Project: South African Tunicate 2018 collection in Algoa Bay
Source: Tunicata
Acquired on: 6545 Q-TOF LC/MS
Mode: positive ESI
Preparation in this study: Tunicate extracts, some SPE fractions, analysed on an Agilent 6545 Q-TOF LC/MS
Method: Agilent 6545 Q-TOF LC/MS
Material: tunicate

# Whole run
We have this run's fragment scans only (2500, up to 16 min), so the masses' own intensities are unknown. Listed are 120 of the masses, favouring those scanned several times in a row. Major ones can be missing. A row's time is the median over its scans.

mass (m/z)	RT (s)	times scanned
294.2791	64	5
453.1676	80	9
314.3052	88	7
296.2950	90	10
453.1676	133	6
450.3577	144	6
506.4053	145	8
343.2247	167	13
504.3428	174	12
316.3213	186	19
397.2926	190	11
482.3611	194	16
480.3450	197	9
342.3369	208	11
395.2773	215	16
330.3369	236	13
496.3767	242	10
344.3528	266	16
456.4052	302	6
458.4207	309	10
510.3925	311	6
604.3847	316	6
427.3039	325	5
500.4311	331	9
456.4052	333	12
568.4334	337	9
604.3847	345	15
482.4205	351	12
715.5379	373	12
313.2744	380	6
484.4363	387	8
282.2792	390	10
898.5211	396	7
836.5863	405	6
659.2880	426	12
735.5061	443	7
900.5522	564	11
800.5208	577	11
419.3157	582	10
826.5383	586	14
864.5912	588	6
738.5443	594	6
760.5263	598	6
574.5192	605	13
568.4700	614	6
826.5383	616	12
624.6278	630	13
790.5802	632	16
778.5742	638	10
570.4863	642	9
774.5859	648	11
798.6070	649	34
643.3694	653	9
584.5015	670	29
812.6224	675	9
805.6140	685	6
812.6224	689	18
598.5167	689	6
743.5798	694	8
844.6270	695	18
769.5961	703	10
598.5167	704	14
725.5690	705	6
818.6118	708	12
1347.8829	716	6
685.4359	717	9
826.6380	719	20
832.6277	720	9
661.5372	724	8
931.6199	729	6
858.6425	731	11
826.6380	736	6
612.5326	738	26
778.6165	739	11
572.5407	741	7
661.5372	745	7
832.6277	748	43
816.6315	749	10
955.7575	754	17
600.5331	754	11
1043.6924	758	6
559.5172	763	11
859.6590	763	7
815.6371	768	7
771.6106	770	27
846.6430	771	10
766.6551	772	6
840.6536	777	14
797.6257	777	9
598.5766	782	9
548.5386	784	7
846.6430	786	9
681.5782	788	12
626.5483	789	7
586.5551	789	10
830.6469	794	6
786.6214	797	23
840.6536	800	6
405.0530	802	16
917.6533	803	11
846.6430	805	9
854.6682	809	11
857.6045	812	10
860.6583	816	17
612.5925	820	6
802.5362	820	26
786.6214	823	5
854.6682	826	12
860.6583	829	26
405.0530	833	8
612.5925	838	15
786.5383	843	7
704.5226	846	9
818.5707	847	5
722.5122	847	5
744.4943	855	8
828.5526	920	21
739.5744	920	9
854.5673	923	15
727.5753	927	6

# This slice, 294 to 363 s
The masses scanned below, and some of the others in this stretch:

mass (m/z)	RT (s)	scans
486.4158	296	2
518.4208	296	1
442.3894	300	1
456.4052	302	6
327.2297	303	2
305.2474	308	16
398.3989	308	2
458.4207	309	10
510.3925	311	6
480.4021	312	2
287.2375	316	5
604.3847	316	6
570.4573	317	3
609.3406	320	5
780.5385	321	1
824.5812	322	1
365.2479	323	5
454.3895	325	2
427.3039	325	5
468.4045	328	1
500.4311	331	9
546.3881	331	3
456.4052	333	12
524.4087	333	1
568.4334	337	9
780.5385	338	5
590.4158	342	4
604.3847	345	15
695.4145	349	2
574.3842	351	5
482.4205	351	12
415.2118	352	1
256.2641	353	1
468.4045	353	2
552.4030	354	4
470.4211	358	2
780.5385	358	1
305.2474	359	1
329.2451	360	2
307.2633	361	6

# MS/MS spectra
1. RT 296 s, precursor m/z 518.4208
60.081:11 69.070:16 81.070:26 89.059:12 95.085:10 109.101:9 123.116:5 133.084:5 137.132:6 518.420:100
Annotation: Tentative composition C32H56NO4+. (p = 0.82).
Peak assignments: m/z 518.420 precursor; m/z 137.132 C10H17+; m/z 123.116 C9H15+; m/z 109.101 C8H13+; m/z 95.085 C7H11+; m/z 81.070 C6H9+; m/z 69.070 C5H9+; m/z 60.081 C3H10N+

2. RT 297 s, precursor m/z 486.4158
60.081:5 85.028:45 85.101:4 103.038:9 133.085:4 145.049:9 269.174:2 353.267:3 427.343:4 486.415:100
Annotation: Fragments are those of a acylcarnitine. Mass fits CAR 21:0;O, C28H55NO5, as [M+H]+.
Peak assignments: m/z 486.415 precursor; m/z 427.343 C25H47O5+ (C3H9N lost); m/z 145.049 C6H9O4+; m/z 85.101 C6H13+; m/z 85.028 C4H5O2+; m/z 60.081 C3H10N+

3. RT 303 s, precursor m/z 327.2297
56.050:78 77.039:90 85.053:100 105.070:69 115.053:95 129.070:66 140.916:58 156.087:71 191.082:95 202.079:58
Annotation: Tentative composition C22H31O2+. A better scan would help confirm this. Much of the strong signal is not assigned to this ion.

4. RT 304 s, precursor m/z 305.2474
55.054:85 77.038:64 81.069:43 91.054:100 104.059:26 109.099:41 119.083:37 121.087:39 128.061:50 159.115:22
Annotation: C20H33O2+; most likely C20H32O2 as [M+H]+. No structure assigned. (p = 0.79).
Peak assignments: m/z 128.061 C10H8+•; m/z 91.054 C7H7+; m/z 81.069 C6H9+; m/z 77.038 C6H5+; m/z 55.054 C4H7+

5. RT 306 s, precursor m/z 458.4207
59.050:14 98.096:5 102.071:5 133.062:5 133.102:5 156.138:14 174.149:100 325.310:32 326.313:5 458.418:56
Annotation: C27H56NO4+; most likely C27H55NO4 as [M+H]+. No structure assigned. (p = 0.89). Class: Fatty Acyls.
Candidates for C27H55NO4 [M+H]+, with the chance of each: CCCCCCCCCCCCCCCCCC(=O)OC(C)CN(CC(C)O)CC(C)O (in silico) 0.10; not listed 0.90
Peak assignments: m/z 458.418 precursor; m/z 325.310 C21H41O2+ (C6H15NO2 lost); m/z 174.149 C9H20NO2+; m/z 156.138 C9H18NO+; m/z 133.102 C10H13+; m/z 98.096 C6H12N+; m/z 59.050 C3H7O+

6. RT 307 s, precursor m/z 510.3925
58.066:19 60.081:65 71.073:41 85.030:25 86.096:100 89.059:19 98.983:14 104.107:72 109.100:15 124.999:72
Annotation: Tentative composition C26H57NO6P+. (p = 0.62). Class: Glycerophospholipids.
Peak assignments: m/z 104.107 C5H14NO+; m/z 86.096 C5H12N+; m/z 60.081 C3H10N+; m/z 58.066 C3H8N+

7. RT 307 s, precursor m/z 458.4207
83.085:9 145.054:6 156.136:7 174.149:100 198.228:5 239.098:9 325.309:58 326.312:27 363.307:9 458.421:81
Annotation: Tentative composition C27H56NO4+. (p = 0.88).
Candidates, with the chance of each: CCCCCC(C)C(C)(C)CC(C)(C(=O)OCC(O)CNCCCCCCO)C(C)(C)C as [M+H]+ 0.17; 26-methoxy-26-oxohexacosanoic acid, COC(=O)CCCCCCCCCCCCCCCCCCCCCCCCC(=O)O as [M+NH4]+ 0.04; not listed 0.79
Peak assignments: m/z 458.421 precursor; m/z 325.309 C21H41O2+ (C6H15NO2 lost); m/z 174.149 C9H20NO2+; m/z 83.085 C6H11+

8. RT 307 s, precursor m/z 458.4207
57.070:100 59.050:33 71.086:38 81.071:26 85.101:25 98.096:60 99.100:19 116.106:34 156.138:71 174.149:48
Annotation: C27H56NO4+; most likely C27H55NO4 as [M+H]+. No structure assigned. (p = 0.81).
Peak assignments: m/z 174.149 C9H20NO2+; m/z 156.138 C9H18NO+; m/z 116.106 C6H14NO+; m/z 98.096 C6H12N+; m/z 85.101 C6H13+; m/z 81.071 C6H9+; m/z 71.086 C5H11+; m/z 59.050 C3H7O+; m/z 57.070 C4H9+

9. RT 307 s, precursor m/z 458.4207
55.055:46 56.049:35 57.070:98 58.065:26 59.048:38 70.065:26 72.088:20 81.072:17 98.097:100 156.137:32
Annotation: Tentative composition C27H56NO4+. A better scan would help confirm this. (p = 0.76).
Peak assignments: m/z 98.097 C6H12N+; m/z 70.065 C4H8N+; m/z 59.048 C3H7O+; m/z 58.065 C3H8N+; m/z 57.070 C4H9+; m/z 56.049 C3H6N+; m/z 55.055 C4H7+

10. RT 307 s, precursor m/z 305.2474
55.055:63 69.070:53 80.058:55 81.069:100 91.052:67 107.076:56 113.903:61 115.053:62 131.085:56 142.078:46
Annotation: C20H33O2+; most likely C20H32O2 as [M+H]+. No structure assigned.

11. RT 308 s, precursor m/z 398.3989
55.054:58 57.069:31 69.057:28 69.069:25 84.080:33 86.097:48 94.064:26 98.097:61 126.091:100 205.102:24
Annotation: Tentative composition C25H52NO2+. (p = 0.71).
Peak assignments: m/z 69.069 C5H9+; m/z 55.054 C4H7+

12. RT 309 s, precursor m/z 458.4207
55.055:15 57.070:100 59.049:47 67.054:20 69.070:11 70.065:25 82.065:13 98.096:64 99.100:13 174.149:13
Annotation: Tentative composition C27H56NO4+. (p = 0.63).
Peak assignments: m/z 174.149 C9H20NO2+; m/z 98.096 C6H12N+; m/z 82.065 C5H8N+; m/z 70.065 C4H8N+; m/z 69.070 C5H9+; m/z 67.054 C5H7+; m/z 59.049 C3H7O+; m/z 57.070 C4H9+; m/z 55.055 C4H7+

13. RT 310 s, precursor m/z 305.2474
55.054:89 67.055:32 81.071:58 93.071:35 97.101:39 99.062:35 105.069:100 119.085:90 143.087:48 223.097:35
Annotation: The ion is C20H33O2+.

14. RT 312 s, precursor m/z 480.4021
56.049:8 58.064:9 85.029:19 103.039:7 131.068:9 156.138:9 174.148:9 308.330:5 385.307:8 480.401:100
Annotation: Comes out with scan 5, and the two masses fit one molecule, C27H55NO4, as [M+H]+ there and [M+Na]+ here. Without that clue: Low-mass fragments fit 103.039 C4H7O3+, 85.029 C4H5O2+, 58.064 C3H8N+, 56.049 C3H6N+.

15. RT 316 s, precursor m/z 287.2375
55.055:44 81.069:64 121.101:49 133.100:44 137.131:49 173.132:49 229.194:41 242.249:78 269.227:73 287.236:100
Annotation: The ion is C20H31O+. (p = 1.00).
Peak assignments: m/z 287.236 precursor; m/z 269.227 C20H29+ (H2O lost); m/z 173.132 C13H17+ (C7H14O lost); m/z 137.131 C10H17+ (C10H14O lost); m/z 121.101 C9H13+ (C11H18O lost); m/z 81.069 C6H9+; m/z 55.055 C4H7+

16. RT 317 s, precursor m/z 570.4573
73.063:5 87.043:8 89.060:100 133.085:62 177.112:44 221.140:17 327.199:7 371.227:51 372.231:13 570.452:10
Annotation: C29H64NO9+; most likely C29H60O9 as [M+NH4]+. No structure assigned. (p = 0.93). Class: Organooxygen compounds.
Candidates for C29H60O9 [M+NH4]+, with the chance of each: CCCCCCCCCCCC(C)OCCOCCOCCOCCOCCOCCOCCOCCO 0.26; CCCCCCCCCCCCCOCCOCCOCCOCCOCCOCCOCCOCCO 0.14; CCCCCCCCCCC(CC)OCCOCCOCCOCCOCCOCCOCCOCCO (in silico) 0.04; CCCCCCC(CCCCCC)OCCOCCOCCOCCOCCOCCOCCOCCO (in silico) 0.03; not listed 0.53
Peak assignments: m/z 570.452 precursor; m/z 371.227 C16H35O9+ (C13H29N lost); m/z 221.140 C13H19NO2+•; m/z 177.112 C8H17O4+; m/z 133.085 C6H13O3+; m/z 89.060 C4H9O2+; m/z 87.043 C4H7O2+

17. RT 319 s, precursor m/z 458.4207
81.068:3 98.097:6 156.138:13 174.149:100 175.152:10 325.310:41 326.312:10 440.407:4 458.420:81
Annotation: C27H56NO4+; most likely C27H55NO4 as [M+H]+. No structure assigned. (p = 0.92). Class: Fatty Acyls.
Candidates for C27H55NO4 [M+H]+, with the chance of each: CCCCCCCCCCCCCCCCCC(=O)OC(C)CN(CC(C)O)CC(C)O (in silico) 0.10; not listed 0.90
Peak assignments: m/z 458.420 precursor; m/z 440.407 C27H54NO3+ (H2O lost); m/z 325.310 C21H41O2+ (C6H15NO2 lost); m/z 174.149 C9H20NO2+; m/z 156.138 C9H18NO+; m/z 98.097 C6H12N+

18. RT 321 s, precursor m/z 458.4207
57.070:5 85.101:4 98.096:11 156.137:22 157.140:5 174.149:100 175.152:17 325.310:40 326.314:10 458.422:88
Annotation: C27H56NO4+; most likely C27H55NO4 as [M+H]+. No structure assigned. (p = 0.91). Class: Fatty Acyls.
Candidates for C27H55NO4 [M+H]+, with the chance of each: CCCCCCCCCCCCCCCCCC(=O)OC(C)CN(CC(C)O)CC(C)O (in silico) 0.10; not listed 0.90
Peak assignments: m/z 458.422 precursor; m/z 325.310 C21H41O2+ (C6H15NO2 lost); m/z 174.149 C9H20NO2+; m/z 98.096 C6H12N+; m/z 57.070 C4H9+

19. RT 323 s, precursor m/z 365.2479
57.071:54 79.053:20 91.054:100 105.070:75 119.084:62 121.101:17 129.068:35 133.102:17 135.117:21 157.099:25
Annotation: The ion is C25H33O2+. (p = 0.94).
Peak assignments: m/z 135.117 C10H15+; m/z 133.102 C10H13+; m/z 121.101 C9H13+; m/z 105.070 C8H9+; m/z 91.054 C7H7+; m/z 79.053 C6H7+

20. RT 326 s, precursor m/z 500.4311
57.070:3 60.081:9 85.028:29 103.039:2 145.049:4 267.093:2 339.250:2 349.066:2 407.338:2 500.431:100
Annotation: acylcarnitine; CAR 22:0;O; C29H57NO5; [M+H]+.
Peak assignments: m/z 500.431 precursor; m/z 145.049 C6H9O4+; m/z 103.039 C4H7O3+; m/z 85.028 C4H5O2+; m/z 60.081 C3H10N+; m/z 57.070 C4H9+

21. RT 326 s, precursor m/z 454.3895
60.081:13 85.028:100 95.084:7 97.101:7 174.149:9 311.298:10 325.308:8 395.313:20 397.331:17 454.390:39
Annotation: acylcarnitine; CAR 20:1; C27H51NO4; [M+H]+.
Peak assignments: m/z 454.390 precursor; m/z 397.331 C24H45O4+ (C3H7N lost); m/z 395.313 C24H43O4+ (C3H9N lost); m/z 174.149 C9H20NO2+; m/z 97.101 C7H13+; m/z 85.028 C4H5O2+; m/z 60.081 C3H10N+

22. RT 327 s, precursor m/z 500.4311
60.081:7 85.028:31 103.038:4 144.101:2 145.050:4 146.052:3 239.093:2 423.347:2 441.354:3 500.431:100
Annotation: Fragments are those of a acylcarnitine. Mass fits CAR 22:0;O, C29H57NO5, as [M+H]+.
Peak assignments: m/z 500.431 precursor; m/z 423.347 C26H47O4+; m/z 145.050 C6H9O4+; m/z 144.101 C7H14NO2+; m/z 103.038 C4H7O3+; m/z 85.028 C4H5O2+; m/z 60.081 C3H10N+

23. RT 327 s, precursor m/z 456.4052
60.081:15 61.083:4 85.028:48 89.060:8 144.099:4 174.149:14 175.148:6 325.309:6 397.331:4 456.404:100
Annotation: CAR 20:0, C27H53NO4, [M+H]+; acylcarnitine by its class-specific fragments.
Peak assignments: m/z 456.404 precursor; m/z 397.331 C24H45O4+ (C3H9N lost); m/z 325.309 C21H41O2+ (C6H13NO2 lost); m/z 175.148 C13H19+; m/z 174.149 C9H20NO2+; m/z 85.028 C4H5O2+; m/z 60.081 C3H10N+

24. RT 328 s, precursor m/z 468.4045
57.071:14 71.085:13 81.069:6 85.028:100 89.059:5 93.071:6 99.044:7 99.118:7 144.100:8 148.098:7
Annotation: Tentative formulas, best first: C28H54NO4+, score 0.68. The first would be C28H53NO4 as [M+H]+. Assuming C28H54NO4+: peaks explained: 99.044 C5H7O2+, 85.028 C4H5O2+, 81.069 C6H9+, 71.085 C5H11+.

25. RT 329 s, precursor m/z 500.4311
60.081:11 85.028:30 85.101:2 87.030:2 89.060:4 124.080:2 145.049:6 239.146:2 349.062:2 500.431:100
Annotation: [M+H]+ of CAR 22:0;O, C29H57NO5 (rule-based lipid annotation).
Peak assignments: m/z 500.431 precursor; m/z 145.049 C6H9O4+; m/z 85.101 C6H13+; m/z 85.028 C4H5O2+; m/z 60.081 C3H10N+

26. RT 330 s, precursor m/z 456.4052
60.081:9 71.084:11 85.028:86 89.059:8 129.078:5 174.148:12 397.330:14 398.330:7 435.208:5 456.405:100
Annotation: [M+H]+ of CAR 20:0, C27H53NO4 (rule-based lipid annotation).
Peak assignments: m/z 456.405 precursor; m/z 397.330 C24H45O4+ (C3H9N lost); m/z 174.148 C9H20NO2+; m/z 85.028 C4H5O2+; m/z 60.081 C3H10N+

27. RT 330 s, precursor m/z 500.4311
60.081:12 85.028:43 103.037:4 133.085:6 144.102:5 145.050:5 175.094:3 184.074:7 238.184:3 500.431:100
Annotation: acylcarnitine; CAR 22:0;O; C29H57NO5; [M+H]+.
Peak assignments: m/z 500.431 precursor; m/z 145.050 C6H9O4+; m/z 144.102 C7H14NO2+; m/z 85.028 C4H5O2+; m/z 60.081 C3H10N+

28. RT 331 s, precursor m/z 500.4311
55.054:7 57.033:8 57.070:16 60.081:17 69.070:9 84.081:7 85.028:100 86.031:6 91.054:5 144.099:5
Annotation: Level 3: CAR 22:0;O | C29H57NO5 | [M+H]+.
Peak assignments: m/z 91.054 C7H7+; m/z 85.028 C4H5O2+; m/z 84.081 C5H10N+; m/z 69.070 C5H9+; m/z 60.081 C3H10N+; m/z 57.070 C4H9+; m/z 57.033 C3H5O+; m/z 55.054 C4H7+

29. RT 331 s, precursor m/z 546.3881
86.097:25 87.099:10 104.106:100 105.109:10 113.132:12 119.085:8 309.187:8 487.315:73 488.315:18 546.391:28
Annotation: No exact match. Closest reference: LPC O-18:0 ([M+Na]+ 532.3737), shifted by +14.0157 (+CH2). 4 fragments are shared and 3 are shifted. That gives C27H58NO6P ([M+Na]+). Treat the relationship as a lead only.
Peak assignments: m/z 546.391 precursor; m/z 487.315 C24H49NaO6P+ (C3H9N lost); m/z 104.106 C5H14NO+; m/z 86.097 C5H12N+

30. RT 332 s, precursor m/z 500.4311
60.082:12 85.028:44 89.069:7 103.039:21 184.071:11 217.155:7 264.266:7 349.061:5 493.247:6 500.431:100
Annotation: Lipid: CAR 22:0;O (C29H57NO5, [M+H]+).
Peak assignments: m/z 500.431 precursor; m/z 103.039 C4H7O3+; m/z 85.028 C4H5O2+; m/z 60.082 C3H10N+

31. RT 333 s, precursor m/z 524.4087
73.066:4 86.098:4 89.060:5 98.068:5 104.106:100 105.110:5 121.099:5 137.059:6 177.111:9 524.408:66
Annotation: The ion is C27H59NO6P+. A better scan would help confirm this. (p = 0.96).
Peak assignments: m/z 524.408 precursor; m/z 137.059 C8H9O2+; m/z 104.106 C5H14NO+; m/z 73.066 C4H9O+

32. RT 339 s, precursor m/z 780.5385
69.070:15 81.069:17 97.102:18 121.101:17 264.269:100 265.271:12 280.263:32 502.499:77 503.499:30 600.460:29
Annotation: A weak lead: PI-Cer 34:1;O2, C40H78NO11P, [M+H]+. (p = 0.67).
Peak assignments: m/z 502.499 C34H64NO+; m/z 280.263 C18H34NO+; m/z 264.269 C18H34N+; m/z 121.101 C9H13+; m/z 97.102 C7H13+; m/z 81.069 C6H9+; m/z 69.070 C5H9+

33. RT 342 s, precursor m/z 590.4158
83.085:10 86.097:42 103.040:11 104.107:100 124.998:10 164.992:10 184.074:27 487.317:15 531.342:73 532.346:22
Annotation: C29H62NNaO7P+; most likely C29H62NO7P as [M+Na]+. No structure assigned. (p = 0.84). Class: Glycerophospholipids.
Candidates, with the chance of each: CCCCCCCCCCCCCCCCCCC(COCC(O)COP(=O)([O-])OCC[N+](C)(C)C)OC as [M+Na]+ (in silico) 0.09; CCCCCCCCCCCCCCCCCCOCC(OC)C(COP(=O)(O)OCC[N+](C)(C)C)OC as [M+Na]+ 0.07; not listed 0.84
Peak assignments: m/z 531.342 C26H53NaO7P+ (C3H9N lost); m/z 487.317 C24H49NaO6P+ (C5H13NO lost); m/z 164.992 C2H7NaO5P+; m/z 104.107 C5H14NO+; m/z 86.097 C5H12N+; m/z 83.085 C6H11+

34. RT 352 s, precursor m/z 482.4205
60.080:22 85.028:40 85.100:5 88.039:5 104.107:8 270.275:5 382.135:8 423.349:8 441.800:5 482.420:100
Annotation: Level 3: CAR 22:1 | C29H55NO4 | [M+H]+.
Peak assignments: m/z 482.420 precursor; m/z 423.349 C26H47O4+ (C3H9N lost); m/z 104.107 C5H14NO+; m/z 88.039 C3H6NO2+; m/z 85.028 C4H5O2+; m/z 60.080 C3H10N+

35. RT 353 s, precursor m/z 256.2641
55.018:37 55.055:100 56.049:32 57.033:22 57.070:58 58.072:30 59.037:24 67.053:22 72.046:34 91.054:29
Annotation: C16H34NO+; most likely C16H33NO as [M+H]+. No structure assigned. (p = 0.94).
Candidates for C16H33NO [M+H]+, with the chance of each: Palmitamide, CCCCCCCCCCCCCCCC(N)=O 0.08; not listed 0.92
Peak assignments: m/z 57.070 C4H9+ (C12H25NO lost); m/z 57.033 C3H5O+ (C13H29N lost); m/z 56.049 C3H6N+; m/z 55.055 C4H7+; m/z 55.018 C3H3O+

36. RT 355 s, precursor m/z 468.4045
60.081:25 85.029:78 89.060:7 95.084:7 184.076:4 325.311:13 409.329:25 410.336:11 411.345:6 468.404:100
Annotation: Lipid: CAR 21:1 (C28H53NO4, [M+H]+).
Peak assignments: m/z 468.404 precursor; m/z 411.345 C25H47O4+ (C3H7N lost); m/z 409.329 C25H45O4+ (C3H9N lost); m/z 325.311 C21H41O2+ (C7H13NO2 lost); m/z 85.029 C4H5O2+; m/z 60.081 C3H10N+

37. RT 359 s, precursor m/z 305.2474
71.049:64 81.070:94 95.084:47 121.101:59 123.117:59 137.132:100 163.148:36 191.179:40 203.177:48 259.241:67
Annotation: The ion is C20H33O2+. (p = 1.00).
Peak assignments: m/z 259.241 C19H31+ (CH2O2 lost); m/z 191.179 C14H23+ (C6H10O2 lost); m/z 163.148 C12H19+ (C8H14O2 lost); m/z 137.132 C10H17+ (C10H16O2 lost); m/z 123.117 C9H15+ (C11H18O2 lost); m/z 121.101 C9H13+ (C11H20O2 lost); m/z 81.070 C6H9+; m/z 71.049 C4H7O+

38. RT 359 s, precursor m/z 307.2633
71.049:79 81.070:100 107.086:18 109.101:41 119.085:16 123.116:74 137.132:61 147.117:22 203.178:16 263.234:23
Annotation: The ion is C20H35O2+. (p = 1.00).
Peak assignments: m/z 147.117 C11H15+ (C9H20O2 lost); m/z 137.132 C10H17+ (C10H18O2 lost); m/z 123.116 C9H15+ (C11H20O2 lost); m/z 119.085 C9H11+ (C11H24O2 lost); m/z 109.101 C8H13+ (C12H22O2 lost); m/z 107.086 C8H11+; m/z 81.070 C6H9+; m/z 71.049 C4H7O+

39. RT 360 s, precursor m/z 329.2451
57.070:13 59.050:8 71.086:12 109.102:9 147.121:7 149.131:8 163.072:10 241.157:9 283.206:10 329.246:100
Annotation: The ion is C20H34NaO2+. This ion alone may not settle the call. (p = 0.97).
Peak assignments: m/z 329.246 precursor; m/z 241.157 C15H22NaO+ (C5H12O lost); m/z 163.072 C8H12NaO2+ (C12H22 lost); m/z 109.102 C8H13+; m/z 71.086 C5H11+; m/z 57.070 C4H9+

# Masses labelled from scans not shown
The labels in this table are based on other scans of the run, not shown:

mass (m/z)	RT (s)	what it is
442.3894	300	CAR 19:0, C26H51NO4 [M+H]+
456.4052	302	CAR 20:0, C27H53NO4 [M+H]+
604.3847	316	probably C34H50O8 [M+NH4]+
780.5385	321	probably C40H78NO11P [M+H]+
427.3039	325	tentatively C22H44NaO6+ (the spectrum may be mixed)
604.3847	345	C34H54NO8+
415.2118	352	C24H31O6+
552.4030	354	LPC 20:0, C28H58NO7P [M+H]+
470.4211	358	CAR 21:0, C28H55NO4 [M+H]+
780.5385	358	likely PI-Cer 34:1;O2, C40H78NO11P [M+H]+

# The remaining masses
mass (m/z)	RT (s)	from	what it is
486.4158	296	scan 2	CAR 21:0;O, C28H55NO5 [M+H]+
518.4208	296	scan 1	tentatively C32H56NO4+
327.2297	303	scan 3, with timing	tentatively C22H31O2+ (the spectrum may be mixed), though it may just be [M+Na]+ of the molecule that gives 305.2474 (C20H32O2)
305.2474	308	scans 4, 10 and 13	probably C20H32O2 [M+H]+
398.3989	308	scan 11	tentatively C25H52NO2+
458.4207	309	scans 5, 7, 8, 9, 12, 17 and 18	probably C27H55NO4 [M+H]+
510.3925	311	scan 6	tentatively C26H57NO6P+
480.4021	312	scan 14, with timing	probably [M+Na]+ of the molecule that gives 458.4207 (C27H55NO4)
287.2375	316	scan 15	C20H31O+
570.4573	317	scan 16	probably C29H60O9 [M+NH4]+
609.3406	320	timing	probably [M+Na]+ of the molecule that gives 604.3847 (C34H50O8)
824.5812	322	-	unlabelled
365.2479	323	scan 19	C25H33O2+
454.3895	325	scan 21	CAR 20:1, C27H51NO4 [M+H]+
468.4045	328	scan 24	unlabelled
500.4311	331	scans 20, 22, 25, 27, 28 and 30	CAR 22:0;O, C29H57NO5 [M+H]+
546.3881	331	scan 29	probably C27H58NO6P [M+Na]+
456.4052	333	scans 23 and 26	CAR 20:0, C27H53NO4 [M+H]+
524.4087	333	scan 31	probably C27H59NO6P+
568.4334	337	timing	probably [M+H]+ of the molecule that gives 590.4158 (C29H62NO7P)
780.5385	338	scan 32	tentatively PI-Cer 34:1;O2, C40H78NO11P [M+H]+
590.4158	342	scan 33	probably C29H62NO7P [M+Na]+
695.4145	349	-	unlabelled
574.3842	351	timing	probably [M+Na]+ of the molecule that gives 552.4030 (LPC 20:0)
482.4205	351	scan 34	CAR 22:1, C29H55NO4 [M+H]+
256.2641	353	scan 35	probably C16H33NO [M+H]+
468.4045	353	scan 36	CAR 21:1, C28H53NO4 [M+H]+
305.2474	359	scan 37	C20H33O2+
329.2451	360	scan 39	probably C20H34NaO2+
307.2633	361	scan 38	C20H35O2+

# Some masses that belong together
- At 309 s, 2 masses probably come from one molecule, C27H55NO4: 458.4207 [M+H]+ and 480.4021 [M+Na]+.
- At 316 s, 2 masses probably come from one molecule, C34H50O8: 604.3847 [M+NH4]+ and 609.3406 [M+Na]+.
- At 342 s, 2 masses probably come from one molecule, C29H62NO7P: 590.4158 [M+Na]+ and 568.4334 [M+H]+.
- At 354 s, 2 masses probably come from one molecule, LPC 20:0 (C28H58NO7P): 552.4030 [M+H]+ and 574.3842 [M+Na]+.